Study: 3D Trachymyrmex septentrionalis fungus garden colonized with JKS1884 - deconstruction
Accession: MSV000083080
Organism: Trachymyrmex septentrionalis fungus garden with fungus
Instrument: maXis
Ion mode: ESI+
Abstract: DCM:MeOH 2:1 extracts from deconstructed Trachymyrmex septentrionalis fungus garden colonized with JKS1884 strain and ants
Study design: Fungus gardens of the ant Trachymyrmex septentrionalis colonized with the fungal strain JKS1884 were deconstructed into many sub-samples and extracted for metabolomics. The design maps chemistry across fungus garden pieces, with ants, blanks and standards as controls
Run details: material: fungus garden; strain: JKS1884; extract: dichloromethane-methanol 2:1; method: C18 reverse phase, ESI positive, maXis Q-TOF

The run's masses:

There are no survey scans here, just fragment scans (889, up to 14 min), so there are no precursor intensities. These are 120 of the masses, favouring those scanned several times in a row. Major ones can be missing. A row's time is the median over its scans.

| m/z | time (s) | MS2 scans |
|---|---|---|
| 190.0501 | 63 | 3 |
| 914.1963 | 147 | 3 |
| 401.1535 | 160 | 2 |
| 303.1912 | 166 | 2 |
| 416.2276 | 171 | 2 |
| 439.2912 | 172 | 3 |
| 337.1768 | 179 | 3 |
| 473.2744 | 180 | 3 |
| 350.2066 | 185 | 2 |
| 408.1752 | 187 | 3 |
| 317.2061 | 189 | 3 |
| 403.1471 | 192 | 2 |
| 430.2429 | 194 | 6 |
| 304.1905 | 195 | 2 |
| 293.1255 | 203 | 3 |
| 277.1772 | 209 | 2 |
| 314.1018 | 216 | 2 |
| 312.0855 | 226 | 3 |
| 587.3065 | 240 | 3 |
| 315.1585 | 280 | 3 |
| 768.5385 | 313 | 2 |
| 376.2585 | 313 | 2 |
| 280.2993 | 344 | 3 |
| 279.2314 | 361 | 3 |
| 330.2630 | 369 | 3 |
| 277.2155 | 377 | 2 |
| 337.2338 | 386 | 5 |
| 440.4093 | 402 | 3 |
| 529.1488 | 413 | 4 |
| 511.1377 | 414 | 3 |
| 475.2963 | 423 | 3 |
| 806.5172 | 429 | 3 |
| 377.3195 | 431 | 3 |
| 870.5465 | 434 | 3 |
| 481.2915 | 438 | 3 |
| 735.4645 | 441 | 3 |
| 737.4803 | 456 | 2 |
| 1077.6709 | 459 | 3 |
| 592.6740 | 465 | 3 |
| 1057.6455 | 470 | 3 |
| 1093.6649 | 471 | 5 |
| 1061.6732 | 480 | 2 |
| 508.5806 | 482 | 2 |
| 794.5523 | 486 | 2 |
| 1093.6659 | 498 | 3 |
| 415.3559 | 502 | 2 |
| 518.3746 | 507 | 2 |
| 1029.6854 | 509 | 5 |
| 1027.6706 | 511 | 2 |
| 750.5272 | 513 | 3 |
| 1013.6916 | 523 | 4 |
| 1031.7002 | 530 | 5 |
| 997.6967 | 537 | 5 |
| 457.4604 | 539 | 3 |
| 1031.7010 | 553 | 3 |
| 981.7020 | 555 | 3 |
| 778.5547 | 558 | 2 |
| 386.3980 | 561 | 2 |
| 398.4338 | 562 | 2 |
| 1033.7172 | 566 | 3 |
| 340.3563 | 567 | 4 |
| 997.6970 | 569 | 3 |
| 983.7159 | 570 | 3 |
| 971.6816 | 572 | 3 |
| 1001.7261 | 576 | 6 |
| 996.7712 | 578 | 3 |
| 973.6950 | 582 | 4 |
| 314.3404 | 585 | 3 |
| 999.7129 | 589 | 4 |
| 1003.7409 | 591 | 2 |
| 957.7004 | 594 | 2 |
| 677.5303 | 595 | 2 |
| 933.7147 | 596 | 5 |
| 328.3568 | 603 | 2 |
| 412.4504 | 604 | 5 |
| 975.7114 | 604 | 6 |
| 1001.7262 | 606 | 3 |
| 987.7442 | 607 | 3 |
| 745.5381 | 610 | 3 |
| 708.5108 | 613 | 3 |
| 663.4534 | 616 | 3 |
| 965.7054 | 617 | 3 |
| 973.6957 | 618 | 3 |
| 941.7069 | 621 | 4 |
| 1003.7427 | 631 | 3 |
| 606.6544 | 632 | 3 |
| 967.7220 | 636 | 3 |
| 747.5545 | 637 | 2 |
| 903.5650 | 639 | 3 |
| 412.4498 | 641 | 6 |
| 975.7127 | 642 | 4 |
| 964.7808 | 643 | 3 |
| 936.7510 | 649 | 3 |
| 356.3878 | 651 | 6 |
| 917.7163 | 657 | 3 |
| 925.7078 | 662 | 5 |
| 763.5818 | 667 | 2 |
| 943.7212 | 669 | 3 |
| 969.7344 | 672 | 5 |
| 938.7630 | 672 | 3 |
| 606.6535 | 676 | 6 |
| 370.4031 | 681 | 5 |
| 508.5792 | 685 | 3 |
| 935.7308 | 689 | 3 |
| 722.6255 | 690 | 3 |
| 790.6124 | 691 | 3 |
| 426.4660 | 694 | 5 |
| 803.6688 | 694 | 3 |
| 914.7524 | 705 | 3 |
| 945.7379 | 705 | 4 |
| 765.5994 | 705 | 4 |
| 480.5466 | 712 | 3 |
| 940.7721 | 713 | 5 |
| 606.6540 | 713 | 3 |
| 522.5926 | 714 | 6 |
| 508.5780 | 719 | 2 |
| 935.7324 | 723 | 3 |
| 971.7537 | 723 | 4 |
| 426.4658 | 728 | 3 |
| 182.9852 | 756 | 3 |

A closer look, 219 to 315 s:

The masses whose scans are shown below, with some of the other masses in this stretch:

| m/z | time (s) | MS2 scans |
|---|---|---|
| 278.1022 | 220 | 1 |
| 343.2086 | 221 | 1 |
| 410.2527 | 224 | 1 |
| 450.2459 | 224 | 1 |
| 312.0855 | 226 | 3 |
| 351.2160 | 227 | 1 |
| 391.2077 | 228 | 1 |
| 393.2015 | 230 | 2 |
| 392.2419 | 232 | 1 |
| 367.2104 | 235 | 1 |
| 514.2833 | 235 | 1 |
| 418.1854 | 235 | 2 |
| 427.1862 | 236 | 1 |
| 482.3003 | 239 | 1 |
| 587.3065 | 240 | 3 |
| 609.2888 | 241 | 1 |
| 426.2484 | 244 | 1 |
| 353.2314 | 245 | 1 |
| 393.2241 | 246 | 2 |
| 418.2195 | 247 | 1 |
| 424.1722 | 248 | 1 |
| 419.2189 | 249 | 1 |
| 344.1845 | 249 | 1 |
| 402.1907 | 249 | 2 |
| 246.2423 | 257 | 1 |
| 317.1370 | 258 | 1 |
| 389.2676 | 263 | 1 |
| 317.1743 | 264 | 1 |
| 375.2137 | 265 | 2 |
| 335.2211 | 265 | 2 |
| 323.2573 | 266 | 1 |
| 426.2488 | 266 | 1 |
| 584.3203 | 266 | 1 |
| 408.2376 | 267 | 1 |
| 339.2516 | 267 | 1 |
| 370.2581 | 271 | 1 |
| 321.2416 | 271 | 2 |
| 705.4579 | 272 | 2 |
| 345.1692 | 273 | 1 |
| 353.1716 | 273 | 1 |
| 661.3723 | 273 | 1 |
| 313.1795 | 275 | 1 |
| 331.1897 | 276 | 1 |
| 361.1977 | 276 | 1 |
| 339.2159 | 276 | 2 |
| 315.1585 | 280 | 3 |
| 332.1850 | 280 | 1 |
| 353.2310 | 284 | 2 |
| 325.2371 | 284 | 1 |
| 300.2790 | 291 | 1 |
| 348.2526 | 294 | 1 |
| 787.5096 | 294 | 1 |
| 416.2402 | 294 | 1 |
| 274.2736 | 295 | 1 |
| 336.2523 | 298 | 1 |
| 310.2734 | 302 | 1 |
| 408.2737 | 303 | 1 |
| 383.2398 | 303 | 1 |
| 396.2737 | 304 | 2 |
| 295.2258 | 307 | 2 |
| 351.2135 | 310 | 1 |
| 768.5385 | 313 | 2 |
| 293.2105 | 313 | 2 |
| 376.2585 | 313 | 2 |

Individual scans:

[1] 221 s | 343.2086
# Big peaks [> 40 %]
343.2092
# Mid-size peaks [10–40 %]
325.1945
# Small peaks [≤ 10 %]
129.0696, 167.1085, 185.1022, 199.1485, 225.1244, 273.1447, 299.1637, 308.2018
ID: Fragments with one fitting formula: 129.0696 C10H9+.

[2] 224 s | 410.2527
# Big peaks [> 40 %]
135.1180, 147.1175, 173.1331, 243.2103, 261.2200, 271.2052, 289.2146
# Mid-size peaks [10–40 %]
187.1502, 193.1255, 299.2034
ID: Fragment formulas: 271.2052 C19H27O+, 243.2103 C18H27+, 173.1331 C13H17+, 147.1175 C11H15+, 135.1180 C10H15+. Best ion formula, uncertain: C22H36NO6+.

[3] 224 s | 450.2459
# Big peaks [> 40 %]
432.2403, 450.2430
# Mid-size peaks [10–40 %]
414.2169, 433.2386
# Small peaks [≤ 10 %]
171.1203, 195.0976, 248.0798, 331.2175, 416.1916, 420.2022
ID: No confident match or formula.

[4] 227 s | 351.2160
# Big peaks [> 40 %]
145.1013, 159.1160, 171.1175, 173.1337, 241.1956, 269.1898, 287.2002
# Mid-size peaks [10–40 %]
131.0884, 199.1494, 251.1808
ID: Fragments: 287.2002 C19H27O2+, 269.1898 C19H25O+, 241.1956 C18H25+, 171.1175 C13H15+. The ion is C20H31O5+.

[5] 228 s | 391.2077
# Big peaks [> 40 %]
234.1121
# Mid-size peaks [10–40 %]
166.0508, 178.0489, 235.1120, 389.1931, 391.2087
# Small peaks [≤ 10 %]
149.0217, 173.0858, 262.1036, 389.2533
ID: No confident match or formula.

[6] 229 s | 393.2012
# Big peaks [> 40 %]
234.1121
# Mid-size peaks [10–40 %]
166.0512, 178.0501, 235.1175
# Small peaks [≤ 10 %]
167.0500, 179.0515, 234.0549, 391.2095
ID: Fragment formulas: 234.1121 C13H16NO3+, 178.0501 C9H8NO3+. Best ion formula, uncertain: C20H29N2O6+.

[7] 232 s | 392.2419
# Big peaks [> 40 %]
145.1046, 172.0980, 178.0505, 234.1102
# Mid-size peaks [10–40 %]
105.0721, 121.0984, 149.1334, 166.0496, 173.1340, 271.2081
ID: Assigned ions: 178.0505 C9H8NO3+, 172.0980 C8H14NO3+. The ion is C22H34NO5+.

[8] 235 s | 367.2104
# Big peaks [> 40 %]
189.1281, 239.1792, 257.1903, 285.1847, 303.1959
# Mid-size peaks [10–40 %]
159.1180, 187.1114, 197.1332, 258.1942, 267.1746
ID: Assigned product ions: 257.1903 C18H25O+, 239.1792 C18H23+, 189.1281 C13H17O+. Likely formula C20H30O6 ([M+H]+, ion C20H31O6+).

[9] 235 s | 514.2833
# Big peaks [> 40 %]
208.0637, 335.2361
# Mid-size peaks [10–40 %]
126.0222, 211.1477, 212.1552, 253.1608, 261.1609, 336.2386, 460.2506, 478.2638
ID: Mass differences fit 2 H2O to 478.2638. Peaks explained: 335.2361 C24H31O+, 211.1477 C16H19+, 208.0637 C7H14NO4S+, 126.0222 C2H8NO3S+. Likely formula C26H43NO7S ([M+H]+, ion C26H44NO7S+).
Possible structures for C26H43NO7S [M+H]+ (probability):
7-oxo-taurodeoxycholate, CC(CCC(=O)NCCS(=O)(=O)O)C1CCC2C3C(=O)CC4CC(O)CCC4(C)C3CC(O)C12C (34%)
CC(CCC(=O)NCCS(=O)(=O)O)C1CCC23C4C(CC(O)C12C)C1(C)CCC(O)CC1CC43O (3%)
none of these (63%)

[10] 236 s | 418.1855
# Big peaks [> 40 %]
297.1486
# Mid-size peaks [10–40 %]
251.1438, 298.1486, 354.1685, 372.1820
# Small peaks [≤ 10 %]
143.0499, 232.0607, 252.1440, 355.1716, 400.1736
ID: Fragments: 372.1820 C21H26NO5+, 297.1486 C19H21O3+. Likely formula C22H27NO7 ([M+H]+, ion C22H28NO7+).

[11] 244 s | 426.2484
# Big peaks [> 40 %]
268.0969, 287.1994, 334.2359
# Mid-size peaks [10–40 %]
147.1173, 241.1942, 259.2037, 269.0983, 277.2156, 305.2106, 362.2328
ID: Mass differences fit CH2O2 + H2O to 362.2328. Assigned product ions: 362.2328 C21H32NO4+, 305.2106 C19H29O3+, 277.2156 C18H29O2+, 241.1942 C18H25+, 147.1173 C11H15+. Likely formula C22H35NO7 ([M+H]+, ion C22H36NO7+).

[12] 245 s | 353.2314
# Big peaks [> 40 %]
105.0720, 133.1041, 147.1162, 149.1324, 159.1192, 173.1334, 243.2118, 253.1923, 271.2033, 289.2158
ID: Assigned product ions: 243.2118 C18H27+, 173.1334 C13H17+, 147.1162 C11H15+. Likely formula C20H32O5 ([M+H]+, ion C20H33O5+).

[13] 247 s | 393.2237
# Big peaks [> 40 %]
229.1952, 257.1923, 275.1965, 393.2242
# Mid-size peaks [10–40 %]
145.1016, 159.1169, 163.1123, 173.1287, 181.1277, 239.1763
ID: Assigned ions: 229.1952 C17H25+, 163.1123 C11H15O+, 159.1169 C12H15+, 145.1016 C11H13+. Likely formula C20H34O6 ([M+Na]+, ion C20H34NaO6+).
Possible structures for C20H34O6 [M+Na]+ (probability):
grayanotoxin III, CC1(O)CC23CC(O)C4(O)C(CC(O)C4(C)C)C(C)(O)C2CCC1C3O (17%)
CC1(O)CC23CC1CCC2C(C)(O)C1CC(O)C(C)(C)C1(O)C(O)C3O (4%)
CC1(O)C2CCC3(O)CC2(CC(O)C2(O)C1CC(O)C2(C)C)CC3(C)O (4%)
CC1CCC2C(C)(CO)C(O)CCC2(C)C12CCC(CO)(CC(=O)O)O2 (3%)
none of these (72%)

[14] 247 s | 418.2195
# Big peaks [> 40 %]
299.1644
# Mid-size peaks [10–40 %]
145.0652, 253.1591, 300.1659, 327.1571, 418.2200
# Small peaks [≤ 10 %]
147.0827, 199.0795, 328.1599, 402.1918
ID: Mass differences fit C3H9NO2 to 327.1571. Best ion formula, uncertain: C21H33NNaO6+. Another ion of the same compound would help confirm this.

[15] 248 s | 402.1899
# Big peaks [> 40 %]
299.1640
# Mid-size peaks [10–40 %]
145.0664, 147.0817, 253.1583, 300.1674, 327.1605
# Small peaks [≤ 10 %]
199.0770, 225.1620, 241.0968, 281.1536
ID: Mass differences fit C2H5NO2 to 327.1605. Best ion formula, uncertain: C22H28NO6+. This spectrum alone may not be enough to confirm it.

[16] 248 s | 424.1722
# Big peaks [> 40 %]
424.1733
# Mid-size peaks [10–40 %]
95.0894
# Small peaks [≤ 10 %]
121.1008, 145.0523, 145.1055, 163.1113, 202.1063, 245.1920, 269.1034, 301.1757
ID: Best ion formula, uncertain: C22H27NNaO6+. Another ion of the same compound would help confirm this.

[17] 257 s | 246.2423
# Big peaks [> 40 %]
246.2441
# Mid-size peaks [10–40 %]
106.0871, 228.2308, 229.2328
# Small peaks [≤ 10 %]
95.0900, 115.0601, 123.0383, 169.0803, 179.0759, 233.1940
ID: The ion is C14H32NO2+.

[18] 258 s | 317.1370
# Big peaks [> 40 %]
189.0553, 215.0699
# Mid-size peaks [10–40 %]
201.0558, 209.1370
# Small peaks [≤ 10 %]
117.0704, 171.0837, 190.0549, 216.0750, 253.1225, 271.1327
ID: Fragment formulas: 215.0699 C13H11O3+, 201.0558 C12H9O3+, 189.0553 C11H9O3+. Likely formula C18H20O5 ([M+H]+, ion C18H21O5+).
Possible structures for C18H20O5 [M+H]+ (probability):
CC1(C(=O)O)CCCC2(C)c3ccc(C(=O)O)cc3C(=O)CC12 (in silico) (15%)
none of these (85%)

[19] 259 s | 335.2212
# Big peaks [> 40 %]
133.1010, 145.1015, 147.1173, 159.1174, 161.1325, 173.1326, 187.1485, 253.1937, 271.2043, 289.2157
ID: Fragments: 289.2157 C19H29O2+, 173.1326 C13H17+, 147.1173 C11H15+. Likely formula C20H30O4 ([M+H]+, ion C20H31O4+).
Possible structures for C20H30O4 [M+H]+ (probability):
C=CC1(C)CC(O)C2(CCC3C(C)(C(=O)O)CCCC3(C)C2=O)C1 (21%)
Agathic acid, C=C1CCC2C(C)(C(=O)O)CCCC2(C)C1CCC(C)=CC(=O)O (11%)
none of these (68%)

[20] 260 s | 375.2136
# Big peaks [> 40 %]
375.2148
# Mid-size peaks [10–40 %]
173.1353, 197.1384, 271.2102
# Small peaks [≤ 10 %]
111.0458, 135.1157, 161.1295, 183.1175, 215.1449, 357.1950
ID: Best ion formula, uncertain: C20H32NaO5+.

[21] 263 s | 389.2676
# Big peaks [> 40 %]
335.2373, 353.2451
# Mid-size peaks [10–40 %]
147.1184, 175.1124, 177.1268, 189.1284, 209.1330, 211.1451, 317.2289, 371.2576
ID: Mass differences fit H2O to 371.2576, 3 H2O to 335.2373. Likely formula C24H36O4 ([M+H]+, ion C24H37O4+).

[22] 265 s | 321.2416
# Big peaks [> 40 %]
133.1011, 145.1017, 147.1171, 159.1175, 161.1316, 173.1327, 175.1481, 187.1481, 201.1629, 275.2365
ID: Peaks explained: 275.2365 C19H31O+, 187.1481 C14H19+, 173.1327 C13H17+, 147.1171 C11H15+, 145.1017 C11H13+, 133.1011 C10H13+. The ion is C20H33O3+.

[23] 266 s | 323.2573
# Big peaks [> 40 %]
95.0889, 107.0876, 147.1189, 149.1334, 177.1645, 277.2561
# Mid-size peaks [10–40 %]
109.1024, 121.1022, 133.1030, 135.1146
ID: Fragments with one fitting formula: 149.1334 C11H17+, 121.1022 C9H13+.

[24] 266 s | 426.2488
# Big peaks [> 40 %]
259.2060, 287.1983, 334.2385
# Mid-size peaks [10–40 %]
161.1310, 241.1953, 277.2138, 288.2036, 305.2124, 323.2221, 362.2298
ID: Assigned ions: 334.2385 C20H32NO3+, 259.2060 C18H27O+, 241.1953 C18H25+. Likely formula C22H35NO7 ([M+H]+, ion C22H36NO7+).

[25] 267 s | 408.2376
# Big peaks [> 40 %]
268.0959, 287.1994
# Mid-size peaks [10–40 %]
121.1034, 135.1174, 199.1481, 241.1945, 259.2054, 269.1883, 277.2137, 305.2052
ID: Appears at about the same time as scan 24, and together they fit one molecule, C22H35NO7, as [M+H]+ there and [M+H-H2O]+ here. So this ion is probably C22H34NO6+.

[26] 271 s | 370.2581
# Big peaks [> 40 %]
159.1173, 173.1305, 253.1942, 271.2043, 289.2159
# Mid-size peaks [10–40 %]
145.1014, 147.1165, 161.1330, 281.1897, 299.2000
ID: Assigned product ions: 289.2159 C19H29O2+, 253.1942 C19H25+. The ion is C20H36NO5+.

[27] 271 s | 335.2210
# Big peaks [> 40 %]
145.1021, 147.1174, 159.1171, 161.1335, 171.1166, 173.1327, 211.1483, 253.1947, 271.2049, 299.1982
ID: Mass differences fit CH2O2 + H2O to 271.2049. Assigned ions: 253.1947 C19H25+, 173.1327 C13H17+. Likely formula C20H30O4 ([M+H]+, ion C20H31O4+).

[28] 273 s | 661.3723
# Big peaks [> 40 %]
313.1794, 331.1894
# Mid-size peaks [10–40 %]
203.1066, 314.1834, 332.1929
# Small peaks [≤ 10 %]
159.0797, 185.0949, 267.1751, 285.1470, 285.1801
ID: Fragment formulas: 331.1894 C20H27O4+, 313.1794 C20H25O3+, 203.1066 C13H15O2+. The ion is C40H53O8+.

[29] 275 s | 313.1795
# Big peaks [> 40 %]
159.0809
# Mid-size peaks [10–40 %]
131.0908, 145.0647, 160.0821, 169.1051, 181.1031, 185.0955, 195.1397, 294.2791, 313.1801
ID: Fragments: 185.0955 C13H13O+, 159.0809 C11H11O+, 145.0647 C10H9O+. Likely formula C20H24O3 ([M+H]+, ion C20H25O3+).

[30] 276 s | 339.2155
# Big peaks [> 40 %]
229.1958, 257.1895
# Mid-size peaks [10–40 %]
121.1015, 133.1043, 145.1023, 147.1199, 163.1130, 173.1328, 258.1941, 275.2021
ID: Assigned product ions: 257.1895 C18H25O+, 229.1958 C17H25+. Likely formula C19H30O5 ([M+H]+, ion C19H31O5+).

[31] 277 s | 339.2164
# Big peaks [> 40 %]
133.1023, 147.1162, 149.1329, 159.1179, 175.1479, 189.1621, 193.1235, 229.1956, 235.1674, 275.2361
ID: Peaks explained: 193.1235 C12H17O2+, 147.1162 C11H15+, 133.1023 C10H13+. The ion is C19H31O5+.

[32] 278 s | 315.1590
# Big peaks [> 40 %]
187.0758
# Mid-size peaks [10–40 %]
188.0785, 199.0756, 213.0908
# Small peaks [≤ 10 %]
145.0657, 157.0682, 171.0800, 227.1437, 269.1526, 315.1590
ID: The ion is C19H23O4+.

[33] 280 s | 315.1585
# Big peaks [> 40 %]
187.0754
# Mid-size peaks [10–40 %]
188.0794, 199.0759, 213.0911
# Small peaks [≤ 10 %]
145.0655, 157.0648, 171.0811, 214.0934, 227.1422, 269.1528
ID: Assigned ions: 213.0911 C14H13O2+, 199.0759 C13H11O2+, 187.0754 C12H11O2+, 171.0811 C12H11O+. The ion is C19H23O4+. Likely class: Prenol lipids.

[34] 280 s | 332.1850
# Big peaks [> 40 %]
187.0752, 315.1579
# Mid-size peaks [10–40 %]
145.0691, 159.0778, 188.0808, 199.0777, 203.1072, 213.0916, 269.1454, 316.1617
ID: Assigned product ions: 315.1579 C19H23O4+, 213.0916 C14H13O2+, 203.1072 C13H15O2+, 187.0752 C12H11O2+. The ion is C19H26NO4+.

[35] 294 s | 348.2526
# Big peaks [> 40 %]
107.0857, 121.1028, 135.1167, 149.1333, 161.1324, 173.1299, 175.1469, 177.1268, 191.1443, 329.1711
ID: Fragments: 191.1443 C13H19O+, 149.1333 C11H17+, 135.1167 C10H15+. The ion is C21H34NO3+.

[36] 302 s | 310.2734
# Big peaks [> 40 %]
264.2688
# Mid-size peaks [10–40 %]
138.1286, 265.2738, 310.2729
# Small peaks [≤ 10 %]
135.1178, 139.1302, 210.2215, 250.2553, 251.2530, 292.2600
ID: Peaks explained: 264.2688 C18H34N+, 210.2215 C14H28N+, 138.1286 C9H16N+, 135.1178 C10H15+. The ion is C19H36NO2+.

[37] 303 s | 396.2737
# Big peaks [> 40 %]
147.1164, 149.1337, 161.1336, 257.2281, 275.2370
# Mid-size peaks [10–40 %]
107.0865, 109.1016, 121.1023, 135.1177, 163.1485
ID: Fragment formulas: 275.2370 C19H31O+, 257.2281 C19H29+, 149.1337 C11H17+. The ion is C22H38NO5+.

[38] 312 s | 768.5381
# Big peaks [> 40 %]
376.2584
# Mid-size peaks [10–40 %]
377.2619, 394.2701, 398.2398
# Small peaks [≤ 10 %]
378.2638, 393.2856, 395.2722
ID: Tentatively CC(C)(C)C(=O)Nc1cc(NC(=O)C(C)(C)C)cc(NC(=O)C(C)(C)C)c1 (C21H33N3O3, [2M+NH4]+). Likely class: Benzene and substituted derivatives. Another ion of the same compound would help confirm this.

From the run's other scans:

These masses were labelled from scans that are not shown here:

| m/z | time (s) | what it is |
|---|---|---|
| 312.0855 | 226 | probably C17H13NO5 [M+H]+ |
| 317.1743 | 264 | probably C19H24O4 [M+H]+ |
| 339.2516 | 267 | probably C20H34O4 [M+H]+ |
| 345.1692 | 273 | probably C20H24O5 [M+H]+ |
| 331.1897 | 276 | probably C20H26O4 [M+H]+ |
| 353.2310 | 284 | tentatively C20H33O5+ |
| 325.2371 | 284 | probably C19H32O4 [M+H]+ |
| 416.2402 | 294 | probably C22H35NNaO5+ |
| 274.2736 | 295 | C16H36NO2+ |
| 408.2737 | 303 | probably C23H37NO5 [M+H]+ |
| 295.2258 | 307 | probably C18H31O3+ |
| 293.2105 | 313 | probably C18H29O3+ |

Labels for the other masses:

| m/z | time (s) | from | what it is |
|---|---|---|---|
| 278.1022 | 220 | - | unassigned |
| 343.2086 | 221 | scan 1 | unassigned |
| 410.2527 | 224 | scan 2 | tentatively C22H36NO6+ |
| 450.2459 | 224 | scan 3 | unassigned |
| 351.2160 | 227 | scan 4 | C20H31O5+ |
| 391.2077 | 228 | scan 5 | unassigned |
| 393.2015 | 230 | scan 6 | tentatively C20H29N2O6+ |
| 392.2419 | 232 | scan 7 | probably C22H34NO5+ |
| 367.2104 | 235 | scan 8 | probably C20H30O6 [M+H]+ |
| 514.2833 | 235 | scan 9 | probably C26H43NO7S [M+H]+ |
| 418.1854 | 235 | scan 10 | probably C22H27NO7 [M+H]+ |
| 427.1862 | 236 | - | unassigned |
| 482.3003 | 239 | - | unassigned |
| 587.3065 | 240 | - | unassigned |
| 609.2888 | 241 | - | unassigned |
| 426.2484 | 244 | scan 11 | probably C22H35NO7 [M+H]+ |
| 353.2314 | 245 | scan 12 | probably C20H32O5 [M+H]+ |
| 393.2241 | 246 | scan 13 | probably C20H34O6 [M+Na]+ |
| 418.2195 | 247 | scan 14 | tentatively C21H33NNaO6+ |
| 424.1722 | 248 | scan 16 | tentatively C22H27NNaO6+ |
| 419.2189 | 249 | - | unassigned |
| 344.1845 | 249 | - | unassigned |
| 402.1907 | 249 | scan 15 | tentatively C22H28NO6+ |
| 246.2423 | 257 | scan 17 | probably C14H32NO2+ |
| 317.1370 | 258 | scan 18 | probably C18H20O5 [M+H]+ |
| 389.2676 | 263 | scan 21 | probably C24H36O4 [M+H]+ |
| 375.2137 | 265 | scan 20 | tentatively C20H32NaO5+ |
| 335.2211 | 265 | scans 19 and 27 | probably C20H30O4 [M+H]+ |
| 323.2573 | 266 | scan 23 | unassigned |
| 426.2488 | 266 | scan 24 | probably C22H35NO7 [M+H]+ |
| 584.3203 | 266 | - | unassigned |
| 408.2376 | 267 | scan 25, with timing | probably [M+H-H2O]+ of the molecule that gives 426.2488 (C22H35NO7) |
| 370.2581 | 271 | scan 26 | C20H36NO5+ |
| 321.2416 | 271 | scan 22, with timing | probably [M+H-H2O]+ of the molecule that gives 339.2516 (C20H34O4) |
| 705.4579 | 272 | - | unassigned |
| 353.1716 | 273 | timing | probably [M+Na]+ of the molecule that gives 331.1897 (C20H26O4) |
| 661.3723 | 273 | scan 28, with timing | probably [2M+H]+ of the molecule that gives 331.1897 (C20H26O4) |
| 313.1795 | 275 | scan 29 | probably C20H24O3 [M+H]+ |
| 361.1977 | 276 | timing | probably [M+Na]+ of the molecule that gives 339.2159 (C19H30O5) |
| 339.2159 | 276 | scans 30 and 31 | probably C19H30O5 [M+H]+ |
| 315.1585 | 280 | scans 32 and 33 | C19H23O4+ |
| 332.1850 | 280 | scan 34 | C19H26NO4+ |
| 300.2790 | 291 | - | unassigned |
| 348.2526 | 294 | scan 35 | probably C21H34NO3+ |
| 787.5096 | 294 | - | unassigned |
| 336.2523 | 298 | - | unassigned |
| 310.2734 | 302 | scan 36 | C19H36NO2+ |
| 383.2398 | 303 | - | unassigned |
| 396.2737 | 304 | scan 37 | C22H38NO5+ |
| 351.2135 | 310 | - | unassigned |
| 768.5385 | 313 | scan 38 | tentatively CC(C)(C)C(=O)Nc1cc(NC(=O)C(C)(C)C)cc(NC(=O)C(C)(C)C)c1, C21H33N3O3 [2M+NH4]+, usually a lab contaminant |
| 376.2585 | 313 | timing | probably [M+H]+ of the molecule that gives 768.5385 (C21H33N3O3), usually a lab contaminant |

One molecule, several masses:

- At 266 s, 2 masses probably come from one molecule, C22H35NO7: 426.2488 [M+H]+ and 408.2376 [M+H-H2O]+.
- At 267 s, 2 masses probably come from one molecule, C20H34O4: 339.2516 [M+H]+ and 321.2416 [M+H-H2O]+.
- At 276 s, 3 masses probably come from one molecule, C20H26O4: 331.1897 [M+H]+, 353.1716 [M+Na]+ and 661.3723 [2M+H]+.
- At 276 s, 2 masses probably come from one molecule, C19H30O5: 339.2159 [M+H]+ and 361.1977 [M+Na]+.
- At 313 s, 2 masses probably come from one molecule, tentatively CC(C)(C)C(=O)Nc1cc(NC(=O)C(C)(C)C)cc(NC(=O)C(C)(C)C)c1 (C21H33N3O3), usually a lab contaminant: 768.5385 [2M+NH4]+ and 376.2585 [M+H]+.